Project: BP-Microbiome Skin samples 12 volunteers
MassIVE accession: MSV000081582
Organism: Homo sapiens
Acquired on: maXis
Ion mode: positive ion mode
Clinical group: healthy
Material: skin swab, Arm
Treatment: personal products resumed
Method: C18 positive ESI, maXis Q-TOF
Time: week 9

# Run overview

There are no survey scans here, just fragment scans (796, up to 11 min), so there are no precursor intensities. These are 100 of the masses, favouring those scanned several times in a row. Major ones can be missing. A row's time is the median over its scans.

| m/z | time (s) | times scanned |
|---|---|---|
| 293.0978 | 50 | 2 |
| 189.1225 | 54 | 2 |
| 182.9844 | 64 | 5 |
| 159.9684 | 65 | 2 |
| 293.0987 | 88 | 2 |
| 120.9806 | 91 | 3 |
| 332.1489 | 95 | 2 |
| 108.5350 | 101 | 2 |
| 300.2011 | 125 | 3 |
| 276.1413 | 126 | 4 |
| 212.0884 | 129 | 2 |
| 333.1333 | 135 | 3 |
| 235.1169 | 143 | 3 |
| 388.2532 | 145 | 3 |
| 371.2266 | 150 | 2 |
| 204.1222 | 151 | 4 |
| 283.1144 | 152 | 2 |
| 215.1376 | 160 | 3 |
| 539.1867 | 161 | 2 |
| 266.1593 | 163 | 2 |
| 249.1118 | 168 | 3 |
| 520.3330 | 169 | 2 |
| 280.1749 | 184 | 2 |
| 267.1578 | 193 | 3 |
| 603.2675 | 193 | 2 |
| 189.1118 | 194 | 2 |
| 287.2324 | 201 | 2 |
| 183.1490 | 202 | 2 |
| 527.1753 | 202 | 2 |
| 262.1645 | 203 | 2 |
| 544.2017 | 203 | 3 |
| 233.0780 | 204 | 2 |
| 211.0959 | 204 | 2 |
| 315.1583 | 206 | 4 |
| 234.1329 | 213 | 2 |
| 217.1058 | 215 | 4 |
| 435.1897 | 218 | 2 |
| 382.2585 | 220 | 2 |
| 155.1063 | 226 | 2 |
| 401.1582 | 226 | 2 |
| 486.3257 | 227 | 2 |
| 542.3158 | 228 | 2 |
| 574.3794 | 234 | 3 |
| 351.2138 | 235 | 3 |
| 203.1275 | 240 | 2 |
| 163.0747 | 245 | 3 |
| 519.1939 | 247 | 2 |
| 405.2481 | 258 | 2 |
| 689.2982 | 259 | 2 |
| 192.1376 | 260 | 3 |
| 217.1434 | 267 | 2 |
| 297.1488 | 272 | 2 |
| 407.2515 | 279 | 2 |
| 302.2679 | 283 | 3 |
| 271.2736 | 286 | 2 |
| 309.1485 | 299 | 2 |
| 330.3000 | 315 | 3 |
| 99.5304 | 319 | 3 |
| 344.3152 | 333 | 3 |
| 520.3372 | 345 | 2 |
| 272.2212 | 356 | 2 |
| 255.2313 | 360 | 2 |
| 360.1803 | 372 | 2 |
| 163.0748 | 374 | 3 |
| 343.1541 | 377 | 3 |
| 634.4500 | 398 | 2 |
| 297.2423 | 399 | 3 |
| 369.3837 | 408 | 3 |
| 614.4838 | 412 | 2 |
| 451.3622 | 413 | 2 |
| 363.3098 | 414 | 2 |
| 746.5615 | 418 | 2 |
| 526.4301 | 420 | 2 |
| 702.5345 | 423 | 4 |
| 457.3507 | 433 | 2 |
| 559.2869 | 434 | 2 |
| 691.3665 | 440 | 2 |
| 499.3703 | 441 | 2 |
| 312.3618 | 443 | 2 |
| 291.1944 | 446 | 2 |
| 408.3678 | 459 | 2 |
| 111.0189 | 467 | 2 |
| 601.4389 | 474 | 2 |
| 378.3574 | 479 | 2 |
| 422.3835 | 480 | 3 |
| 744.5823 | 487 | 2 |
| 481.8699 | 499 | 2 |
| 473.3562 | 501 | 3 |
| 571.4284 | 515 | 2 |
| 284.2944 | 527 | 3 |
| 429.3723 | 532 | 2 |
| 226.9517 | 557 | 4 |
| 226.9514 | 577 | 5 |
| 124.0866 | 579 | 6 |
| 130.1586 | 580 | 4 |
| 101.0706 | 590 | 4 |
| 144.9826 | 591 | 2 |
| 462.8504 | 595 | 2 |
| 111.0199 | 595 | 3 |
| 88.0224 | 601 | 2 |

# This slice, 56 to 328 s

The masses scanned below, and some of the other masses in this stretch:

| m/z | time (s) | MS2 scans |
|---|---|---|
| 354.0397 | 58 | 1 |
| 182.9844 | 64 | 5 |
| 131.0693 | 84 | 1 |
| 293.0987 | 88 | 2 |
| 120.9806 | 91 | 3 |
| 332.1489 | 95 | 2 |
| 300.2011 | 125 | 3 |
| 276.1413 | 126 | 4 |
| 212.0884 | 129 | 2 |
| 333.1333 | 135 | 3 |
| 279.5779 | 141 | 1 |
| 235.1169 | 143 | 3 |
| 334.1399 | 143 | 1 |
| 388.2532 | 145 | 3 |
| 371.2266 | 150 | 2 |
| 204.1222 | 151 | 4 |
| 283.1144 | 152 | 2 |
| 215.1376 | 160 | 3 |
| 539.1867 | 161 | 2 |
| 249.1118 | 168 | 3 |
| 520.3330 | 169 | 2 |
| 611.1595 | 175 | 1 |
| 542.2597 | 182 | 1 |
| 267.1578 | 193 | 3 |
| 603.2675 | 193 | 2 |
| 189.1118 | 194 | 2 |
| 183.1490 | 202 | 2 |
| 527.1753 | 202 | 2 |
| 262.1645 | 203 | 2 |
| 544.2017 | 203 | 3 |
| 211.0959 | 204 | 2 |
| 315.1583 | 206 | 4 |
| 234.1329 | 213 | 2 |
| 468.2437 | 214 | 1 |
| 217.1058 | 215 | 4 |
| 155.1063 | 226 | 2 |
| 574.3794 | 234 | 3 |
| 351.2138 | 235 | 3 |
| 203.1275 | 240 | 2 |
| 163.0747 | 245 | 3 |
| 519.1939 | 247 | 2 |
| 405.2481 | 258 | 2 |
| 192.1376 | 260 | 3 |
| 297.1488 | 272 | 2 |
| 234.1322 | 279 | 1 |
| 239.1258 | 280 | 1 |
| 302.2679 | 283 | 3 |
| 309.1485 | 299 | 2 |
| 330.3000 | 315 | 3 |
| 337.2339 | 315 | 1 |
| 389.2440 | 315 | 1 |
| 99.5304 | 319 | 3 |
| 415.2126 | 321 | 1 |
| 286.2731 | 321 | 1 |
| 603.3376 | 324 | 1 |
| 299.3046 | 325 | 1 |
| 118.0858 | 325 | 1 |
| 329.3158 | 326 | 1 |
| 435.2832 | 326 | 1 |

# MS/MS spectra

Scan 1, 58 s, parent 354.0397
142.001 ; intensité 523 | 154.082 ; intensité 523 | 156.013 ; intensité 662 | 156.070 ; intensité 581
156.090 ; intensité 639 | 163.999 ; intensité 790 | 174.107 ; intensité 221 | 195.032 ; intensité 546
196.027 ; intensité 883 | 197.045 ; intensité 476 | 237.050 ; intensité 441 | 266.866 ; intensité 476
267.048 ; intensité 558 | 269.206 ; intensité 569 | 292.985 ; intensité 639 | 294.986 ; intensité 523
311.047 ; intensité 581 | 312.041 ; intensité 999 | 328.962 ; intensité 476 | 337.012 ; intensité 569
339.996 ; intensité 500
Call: Mass differences fit NH3 to 337.012. Tentative formulas, best first: C13H12N3O7S+, score 0.38. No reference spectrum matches.

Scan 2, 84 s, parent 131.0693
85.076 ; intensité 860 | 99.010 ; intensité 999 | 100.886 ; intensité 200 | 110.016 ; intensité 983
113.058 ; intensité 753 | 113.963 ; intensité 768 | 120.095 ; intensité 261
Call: Mass differences fit H2O to 113.058. Fragments with one fitting formula: 85.076 C4H9N2+. Formula: undetermined. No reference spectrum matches.

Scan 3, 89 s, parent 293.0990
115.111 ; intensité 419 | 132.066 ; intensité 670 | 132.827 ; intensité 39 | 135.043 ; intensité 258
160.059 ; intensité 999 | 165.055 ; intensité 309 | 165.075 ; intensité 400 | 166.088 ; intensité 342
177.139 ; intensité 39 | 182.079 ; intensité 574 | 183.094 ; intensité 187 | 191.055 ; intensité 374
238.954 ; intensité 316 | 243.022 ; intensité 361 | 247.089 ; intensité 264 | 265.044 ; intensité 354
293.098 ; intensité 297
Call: EDTA, O=C(O)CN(CCN(CC(=O)O)CC(=O)O)CC(=O)O or a close isomer (C10H16N2O8, [M+H]+). Estimated probability 0.95.
Annotated peaks:
  293.098 C10H17N2O8+ precursor
  191.055 C7H11O6+
  165.075 C6H13O5+
  165.055 C9H9O3+
  160.059 C6H10NO4+
  135.043 C8H7O2+
  132.066 C5H10NO3+
  115.111 C7H15O+
Candidates for C10H16N2O8 [M+H]+, with the chance of each:
  EDTA, O=C(O)CN(CCN(CC(=O)O)CC(=O)O)CC(=O)O 0.44
  EDDS, O=C(O)CC(NCCNC(CC(=O)O)C(=O)O)C(=O)O 0.03
  none of these 0.53

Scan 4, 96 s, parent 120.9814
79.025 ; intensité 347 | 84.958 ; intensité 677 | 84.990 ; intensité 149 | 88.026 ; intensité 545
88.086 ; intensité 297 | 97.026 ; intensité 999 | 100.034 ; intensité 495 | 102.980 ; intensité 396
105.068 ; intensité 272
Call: Likely inorganic or metal-containing ion. This scan alone may not settle the call. Estimated probability 0.64.

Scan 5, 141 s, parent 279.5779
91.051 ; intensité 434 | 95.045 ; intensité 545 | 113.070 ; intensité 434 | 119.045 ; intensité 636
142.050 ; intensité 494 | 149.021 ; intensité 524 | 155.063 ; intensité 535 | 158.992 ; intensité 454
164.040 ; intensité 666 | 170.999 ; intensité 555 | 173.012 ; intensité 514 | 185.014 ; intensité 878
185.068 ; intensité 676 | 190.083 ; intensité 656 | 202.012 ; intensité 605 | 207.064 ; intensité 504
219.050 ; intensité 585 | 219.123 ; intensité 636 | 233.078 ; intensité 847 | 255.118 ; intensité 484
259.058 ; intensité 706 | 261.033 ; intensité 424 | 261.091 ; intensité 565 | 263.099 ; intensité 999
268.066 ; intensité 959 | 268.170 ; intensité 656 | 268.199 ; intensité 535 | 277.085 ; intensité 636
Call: Formula: undetermined. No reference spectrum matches.

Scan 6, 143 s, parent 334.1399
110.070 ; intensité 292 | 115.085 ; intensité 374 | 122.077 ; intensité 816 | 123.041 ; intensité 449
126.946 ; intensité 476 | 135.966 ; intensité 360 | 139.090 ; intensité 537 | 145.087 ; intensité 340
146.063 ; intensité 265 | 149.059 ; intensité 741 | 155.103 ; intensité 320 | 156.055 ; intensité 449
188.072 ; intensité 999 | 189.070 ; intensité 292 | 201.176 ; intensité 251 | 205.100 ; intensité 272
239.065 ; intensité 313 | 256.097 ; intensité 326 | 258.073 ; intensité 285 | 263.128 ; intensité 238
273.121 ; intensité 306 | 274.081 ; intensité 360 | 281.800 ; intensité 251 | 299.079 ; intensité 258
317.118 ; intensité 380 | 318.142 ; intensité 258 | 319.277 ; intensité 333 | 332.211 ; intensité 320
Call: Tentative composition C16H20N3O5+. Estimated probability 0.66.
Annotated peaks:
  274.081 C13H12N3O4+ (loss of C3H8O)
  273.121 C15H17N2O3+ (loss of CH3NO2)
  263.128 C15H19O4+ (loss of CHN3O)
  256.097 C15H14NO3+ (loss of CH6N2O2)
  239.065 C10H11N2O5+ (loss of C6H9N)
  189.070 C15H9+
  188.072 C11H10NO2+
  156.055 C9H6N3+
  149.059 C9H9O2+
  145.087 C7H13O3+
  123.041 C2H7N2O4+
  115.085 C5H11N2O+
  110.070 C5H8N3+

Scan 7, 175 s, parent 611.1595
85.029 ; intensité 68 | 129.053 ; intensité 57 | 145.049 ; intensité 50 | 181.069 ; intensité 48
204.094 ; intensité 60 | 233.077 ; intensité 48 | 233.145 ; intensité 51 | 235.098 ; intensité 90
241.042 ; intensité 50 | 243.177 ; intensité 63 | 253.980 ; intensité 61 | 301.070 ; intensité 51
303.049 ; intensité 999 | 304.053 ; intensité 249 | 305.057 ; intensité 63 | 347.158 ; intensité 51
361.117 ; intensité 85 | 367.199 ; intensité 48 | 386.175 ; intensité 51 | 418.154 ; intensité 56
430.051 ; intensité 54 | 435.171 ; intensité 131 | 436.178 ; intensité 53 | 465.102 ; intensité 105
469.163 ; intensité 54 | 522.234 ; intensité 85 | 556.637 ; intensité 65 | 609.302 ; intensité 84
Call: The ion is C27H31O16+. Estimated probability 1.00.
Annotated peaks:
  465.102 C21H21O12+
  303.049 C15H11O7+
  301.070 C16H13O6+
  235.098 C13H15O4+
  145.049 C6H9O4+
  85.029 C4H5O2+

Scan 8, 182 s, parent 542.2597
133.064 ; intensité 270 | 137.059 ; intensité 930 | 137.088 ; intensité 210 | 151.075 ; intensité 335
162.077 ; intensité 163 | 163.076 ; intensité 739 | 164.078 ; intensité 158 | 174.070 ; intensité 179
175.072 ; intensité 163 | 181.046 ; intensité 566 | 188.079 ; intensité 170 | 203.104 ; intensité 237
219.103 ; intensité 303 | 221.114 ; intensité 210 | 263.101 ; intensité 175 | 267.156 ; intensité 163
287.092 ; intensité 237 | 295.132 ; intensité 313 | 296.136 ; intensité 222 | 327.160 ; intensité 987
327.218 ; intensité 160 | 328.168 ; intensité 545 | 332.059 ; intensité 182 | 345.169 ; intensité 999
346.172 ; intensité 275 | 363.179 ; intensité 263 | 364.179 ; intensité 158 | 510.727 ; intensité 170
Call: The ion is C26H40NO11+. Estimated probability 0.99. Class: Lignan glycosides.
Annotated peaks:
  363.179 C20H27O6+
  345.169 C20H25O5+
  332.059 C12H14NO10+
  327.218 C18H31O5+
  296.136 C11H22NO8+
  295.132 C19H19O3+
  287.092 C16H15O5+
  267.156 C15H23O4+
  163.076 C10H11O2+
  162.077 C6H12NO4+
  151.075 C9H11O2+
  137.059 C8H9O2+
  133.064 C9H9O+

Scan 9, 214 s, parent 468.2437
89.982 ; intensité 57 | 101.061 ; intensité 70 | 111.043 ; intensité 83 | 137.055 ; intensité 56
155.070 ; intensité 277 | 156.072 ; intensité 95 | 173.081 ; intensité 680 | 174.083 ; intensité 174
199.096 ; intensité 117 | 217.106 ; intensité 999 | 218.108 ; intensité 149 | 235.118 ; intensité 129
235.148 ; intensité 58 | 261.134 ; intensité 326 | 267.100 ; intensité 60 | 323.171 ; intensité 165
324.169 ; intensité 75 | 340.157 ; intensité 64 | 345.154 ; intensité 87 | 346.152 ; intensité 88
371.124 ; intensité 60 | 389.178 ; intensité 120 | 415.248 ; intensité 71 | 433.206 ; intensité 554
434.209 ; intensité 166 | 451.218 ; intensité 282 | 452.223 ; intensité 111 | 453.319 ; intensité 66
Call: Ion C20H38NO11+, likely [M+NH4]+ of C20H34O11; structure open. Estimated probability 0.96.
Annotated peaks:
  451.218 C20H35O11+ (loss of NH3)
  433.206 C20H33O10+ (loss of H2O + NH3)
  389.178 C18H29O9+
  340.157 C13H26NO9+
  323.171 C14H27O8+
  261.134 C12H21O6+
  235.148 C18H19+
  235.118 C10H19O6+
  217.106 C10H17O5+
  199.096 C10H15O4+
  173.081 C8H13O4+
  155.070 C8H11O3+
  111.043 C6H7O2+
Candidates for C20H34O11 [M+NH4]+, with the chance of each:
  O=C(O)CCCCC(=O)OCCOCCOC(=O)CCCCC(=O)OCCOCCO (in silico) 0.06
  O=C(O)CCCCC(=O)OCCOCCOCCOCCOC(=O)CCCCC(=O)O 0.04
  none of these 0.90

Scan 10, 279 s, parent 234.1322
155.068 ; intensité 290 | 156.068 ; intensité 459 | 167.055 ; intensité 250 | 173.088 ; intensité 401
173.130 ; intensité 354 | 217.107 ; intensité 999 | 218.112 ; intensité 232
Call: Tentative composition C10H20NO5+. Much of the strong signal is not assigned to this ion.

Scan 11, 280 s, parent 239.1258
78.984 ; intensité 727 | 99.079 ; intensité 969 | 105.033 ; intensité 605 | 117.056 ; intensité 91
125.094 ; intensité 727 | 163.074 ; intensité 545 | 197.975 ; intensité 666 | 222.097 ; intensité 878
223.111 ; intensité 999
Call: Tentative composition C13H19O4+. This scan alone may not settle the call.

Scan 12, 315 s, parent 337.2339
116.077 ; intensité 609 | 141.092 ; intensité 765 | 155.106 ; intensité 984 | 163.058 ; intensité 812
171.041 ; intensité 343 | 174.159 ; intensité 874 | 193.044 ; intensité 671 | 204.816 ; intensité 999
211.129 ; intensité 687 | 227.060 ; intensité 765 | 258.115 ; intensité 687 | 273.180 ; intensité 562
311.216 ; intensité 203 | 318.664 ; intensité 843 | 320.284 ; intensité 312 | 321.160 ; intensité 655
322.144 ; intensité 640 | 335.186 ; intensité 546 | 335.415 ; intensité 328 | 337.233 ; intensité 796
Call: Tentative composition C18H34NaO4+. Another ion of the same compound would help confirm this. Much of the strong signal is not assigned to this ion.

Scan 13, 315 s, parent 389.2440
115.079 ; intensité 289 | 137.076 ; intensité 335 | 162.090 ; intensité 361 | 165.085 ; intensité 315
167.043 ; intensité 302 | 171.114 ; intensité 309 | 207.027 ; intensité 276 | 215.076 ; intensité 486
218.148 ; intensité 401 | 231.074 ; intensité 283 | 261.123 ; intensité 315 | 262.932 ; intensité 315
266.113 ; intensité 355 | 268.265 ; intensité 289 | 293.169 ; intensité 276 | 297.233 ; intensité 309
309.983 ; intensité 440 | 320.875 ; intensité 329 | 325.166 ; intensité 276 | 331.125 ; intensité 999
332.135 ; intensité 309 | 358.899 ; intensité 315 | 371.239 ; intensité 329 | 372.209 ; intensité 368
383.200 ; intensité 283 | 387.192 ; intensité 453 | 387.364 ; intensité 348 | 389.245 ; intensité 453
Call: Tentative composition C20H34N2NaO4+. Another ion of the same compound would help confirm this. Much of the strong signal is not assigned to this ion.

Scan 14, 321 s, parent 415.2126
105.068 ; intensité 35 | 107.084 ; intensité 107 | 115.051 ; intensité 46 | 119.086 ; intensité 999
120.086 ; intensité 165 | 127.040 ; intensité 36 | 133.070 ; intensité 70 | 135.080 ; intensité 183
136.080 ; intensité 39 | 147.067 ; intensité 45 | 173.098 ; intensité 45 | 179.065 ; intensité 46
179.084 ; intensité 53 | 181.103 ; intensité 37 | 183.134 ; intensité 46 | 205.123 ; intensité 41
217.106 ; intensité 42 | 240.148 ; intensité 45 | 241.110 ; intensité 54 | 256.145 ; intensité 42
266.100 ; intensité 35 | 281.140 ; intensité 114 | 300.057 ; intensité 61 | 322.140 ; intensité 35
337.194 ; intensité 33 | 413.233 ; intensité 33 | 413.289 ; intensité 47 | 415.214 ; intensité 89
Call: Ion C24H31O6+, likely [M+H]+ of C24H30O6; structure open. Estimated probability 0.80.
Annotated peaks:
  415.214 C24H31O6+ precursor
  281.140 C15H21O5+
  217.106 C10H17O5+
  205.123 C13H17O2+
  179.084 C14H11+
  135.080 C9H11O+
  119.086 C9H11+
  107.084 C8H11+

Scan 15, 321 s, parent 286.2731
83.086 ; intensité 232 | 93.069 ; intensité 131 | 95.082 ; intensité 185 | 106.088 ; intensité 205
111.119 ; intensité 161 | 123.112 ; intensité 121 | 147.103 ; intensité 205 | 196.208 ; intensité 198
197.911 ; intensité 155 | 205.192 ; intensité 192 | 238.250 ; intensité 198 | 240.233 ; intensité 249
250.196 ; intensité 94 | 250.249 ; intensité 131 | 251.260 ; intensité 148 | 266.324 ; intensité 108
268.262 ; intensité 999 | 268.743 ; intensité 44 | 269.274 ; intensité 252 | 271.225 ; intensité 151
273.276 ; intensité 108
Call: The ion is C17H36NO2+.

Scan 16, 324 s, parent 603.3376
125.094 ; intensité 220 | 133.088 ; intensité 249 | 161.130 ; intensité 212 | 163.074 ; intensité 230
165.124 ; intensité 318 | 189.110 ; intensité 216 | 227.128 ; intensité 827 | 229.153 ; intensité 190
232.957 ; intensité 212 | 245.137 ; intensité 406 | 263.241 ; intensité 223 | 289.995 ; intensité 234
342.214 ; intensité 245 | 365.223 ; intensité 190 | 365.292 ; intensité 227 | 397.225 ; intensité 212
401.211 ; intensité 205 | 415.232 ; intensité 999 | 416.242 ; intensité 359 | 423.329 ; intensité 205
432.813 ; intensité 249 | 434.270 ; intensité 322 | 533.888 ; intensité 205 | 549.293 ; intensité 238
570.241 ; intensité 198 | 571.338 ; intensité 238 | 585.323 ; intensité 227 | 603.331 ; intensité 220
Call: Tentative composition C30H51O12+.

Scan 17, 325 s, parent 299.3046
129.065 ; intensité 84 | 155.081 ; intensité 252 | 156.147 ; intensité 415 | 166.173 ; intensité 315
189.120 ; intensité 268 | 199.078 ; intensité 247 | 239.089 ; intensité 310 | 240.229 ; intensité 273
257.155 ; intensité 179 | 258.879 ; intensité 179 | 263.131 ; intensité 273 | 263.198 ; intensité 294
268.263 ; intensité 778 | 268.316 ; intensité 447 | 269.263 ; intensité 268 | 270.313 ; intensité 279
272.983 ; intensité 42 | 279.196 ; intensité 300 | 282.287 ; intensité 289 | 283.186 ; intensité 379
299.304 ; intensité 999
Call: Tentative composition C18H39N2O+. This scan alone may not settle the call. Much of the strong signal is not assigned to this ion.

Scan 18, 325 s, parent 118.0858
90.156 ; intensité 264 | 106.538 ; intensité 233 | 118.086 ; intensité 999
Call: Tentative composition C5H12NO2+. This scan alone may not settle the call.

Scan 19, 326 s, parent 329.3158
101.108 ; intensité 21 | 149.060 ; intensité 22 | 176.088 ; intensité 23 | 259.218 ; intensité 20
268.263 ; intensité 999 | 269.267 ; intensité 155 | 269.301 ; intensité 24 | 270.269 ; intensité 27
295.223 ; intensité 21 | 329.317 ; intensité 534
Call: Ion C19H41N2O2+, likely [M+H]+ of C19H40N2O2; structure open. This scan alone may not settle the call. Estimated probability 0.85.
Annotated peaks:
  329.317 C19H41N2O2+ precursor
  268.263 C17H34NO+ (loss of C2H7NO)
Candidates for C19H40N2O2 [M+H]+, with the chance of each:
  N,N-dimethyl-3-(tetradecanoylamino)propan-1-amine oxide, CCCCCCCCCCCCCC(=O)NCCC[N+](C)(C)[O-] 0.24
  6-(2-hydroxyethylamino)-N-undecylhexanamide, CCCCCCCCCCCNC(=O)CCCCCNCCO 0.03
  none of these 0.73

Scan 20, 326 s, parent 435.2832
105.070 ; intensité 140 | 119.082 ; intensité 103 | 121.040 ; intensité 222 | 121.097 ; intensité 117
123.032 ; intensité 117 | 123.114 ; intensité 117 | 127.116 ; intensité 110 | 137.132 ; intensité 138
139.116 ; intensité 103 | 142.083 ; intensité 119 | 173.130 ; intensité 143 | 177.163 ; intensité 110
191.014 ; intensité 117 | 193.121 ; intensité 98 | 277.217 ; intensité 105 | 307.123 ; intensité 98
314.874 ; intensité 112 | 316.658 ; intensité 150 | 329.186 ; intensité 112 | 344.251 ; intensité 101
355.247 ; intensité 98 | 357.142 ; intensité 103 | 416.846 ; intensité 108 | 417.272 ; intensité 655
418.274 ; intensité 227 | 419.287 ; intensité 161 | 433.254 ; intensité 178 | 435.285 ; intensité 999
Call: Tentative composition C24H39N2O5+. This scan alone may not settle the call.

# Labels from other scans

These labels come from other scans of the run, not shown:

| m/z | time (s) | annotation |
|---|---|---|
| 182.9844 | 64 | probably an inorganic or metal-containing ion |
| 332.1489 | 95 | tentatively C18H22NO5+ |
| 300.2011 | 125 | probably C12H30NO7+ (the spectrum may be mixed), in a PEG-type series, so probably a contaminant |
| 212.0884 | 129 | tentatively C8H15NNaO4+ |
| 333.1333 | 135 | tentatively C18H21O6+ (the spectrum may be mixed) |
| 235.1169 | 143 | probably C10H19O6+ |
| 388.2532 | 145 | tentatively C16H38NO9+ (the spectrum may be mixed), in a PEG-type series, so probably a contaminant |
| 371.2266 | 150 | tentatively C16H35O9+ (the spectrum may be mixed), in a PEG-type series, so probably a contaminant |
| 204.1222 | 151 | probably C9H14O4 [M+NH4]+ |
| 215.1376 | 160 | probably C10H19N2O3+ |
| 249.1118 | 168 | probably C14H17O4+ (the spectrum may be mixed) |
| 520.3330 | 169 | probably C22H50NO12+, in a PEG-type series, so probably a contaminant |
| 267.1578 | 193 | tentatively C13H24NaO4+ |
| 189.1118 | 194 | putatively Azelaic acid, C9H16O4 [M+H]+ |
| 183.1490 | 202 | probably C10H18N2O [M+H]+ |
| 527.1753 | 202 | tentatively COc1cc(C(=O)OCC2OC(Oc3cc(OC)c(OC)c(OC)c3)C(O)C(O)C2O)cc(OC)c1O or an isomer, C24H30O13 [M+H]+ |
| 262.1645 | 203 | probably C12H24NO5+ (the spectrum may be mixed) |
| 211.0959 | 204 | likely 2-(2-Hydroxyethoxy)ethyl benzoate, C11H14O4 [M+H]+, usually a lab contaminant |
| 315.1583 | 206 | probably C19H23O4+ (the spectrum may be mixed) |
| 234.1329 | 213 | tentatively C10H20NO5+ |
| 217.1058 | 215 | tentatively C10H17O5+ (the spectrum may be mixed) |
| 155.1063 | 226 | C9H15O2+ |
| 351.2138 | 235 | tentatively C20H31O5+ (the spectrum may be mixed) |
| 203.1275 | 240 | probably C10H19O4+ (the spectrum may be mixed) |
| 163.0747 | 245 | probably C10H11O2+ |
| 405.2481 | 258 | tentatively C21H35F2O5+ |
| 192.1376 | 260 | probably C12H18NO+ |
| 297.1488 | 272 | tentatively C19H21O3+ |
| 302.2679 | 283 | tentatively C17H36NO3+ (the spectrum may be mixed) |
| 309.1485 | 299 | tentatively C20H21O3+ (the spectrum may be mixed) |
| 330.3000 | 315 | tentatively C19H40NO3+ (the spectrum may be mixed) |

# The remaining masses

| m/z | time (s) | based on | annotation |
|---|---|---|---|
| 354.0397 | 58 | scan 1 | unknown |
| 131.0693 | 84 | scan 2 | unknown |
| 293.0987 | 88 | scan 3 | EDTA or an isomer, C10H16N2O8 [M+H]+, usually a lab contaminant |
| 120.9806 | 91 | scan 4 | probably an inorganic or metal-containing ion |
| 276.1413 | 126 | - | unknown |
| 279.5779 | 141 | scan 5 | unknown |
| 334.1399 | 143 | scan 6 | tentatively C16H20N3O5+ |
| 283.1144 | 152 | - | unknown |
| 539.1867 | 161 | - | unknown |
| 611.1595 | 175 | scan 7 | C27H31O16+ |
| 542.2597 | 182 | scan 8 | C26H40NO11+ |
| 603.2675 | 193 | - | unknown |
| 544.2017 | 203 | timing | probably [M+NH4]+ of the molecule that gives 527.1753 (C24H30O13) |
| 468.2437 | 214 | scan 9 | probably C20H34O11 [M+NH4]+ |
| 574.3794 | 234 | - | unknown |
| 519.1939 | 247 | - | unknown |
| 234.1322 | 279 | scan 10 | tentatively C10H20NO5+ (the spectrum may be mixed) |
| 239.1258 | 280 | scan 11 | tentatively C13H19O4+ |
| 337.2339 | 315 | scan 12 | tentatively C18H34NaO4+ (the spectrum may be mixed) |
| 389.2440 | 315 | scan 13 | tentatively C20H34N2NaO4+ (the spectrum may be mixed) |
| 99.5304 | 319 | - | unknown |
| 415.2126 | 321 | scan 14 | probably C24H30O6 [M+H]+ |
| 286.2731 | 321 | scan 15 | probably C17H36NO2+ |
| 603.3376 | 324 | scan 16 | tentatively C30H51O12+ |
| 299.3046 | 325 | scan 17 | tentatively C18H39N2O+ (the spectrum may be mixed) |
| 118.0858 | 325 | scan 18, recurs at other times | tentatively C5H12NO2+ (perhaps background, or a peak's tail) |
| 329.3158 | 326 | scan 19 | probably C19H40N2O2 [M+H]+ |
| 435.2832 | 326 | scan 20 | tentatively C24H39N2O5+ |

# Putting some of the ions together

- At 202 s, 2 masses probably come from one molecule, tentatively COc1cc(C(=O)OCC2OC(Oc3cc(OC)c(OC)c(OC)c3)C(O)C(O)C2O)cc(OC)c1O or an isomer (C24H30O13): 527.1753 [M+H]+ and 544.2017 [M+NH4]+.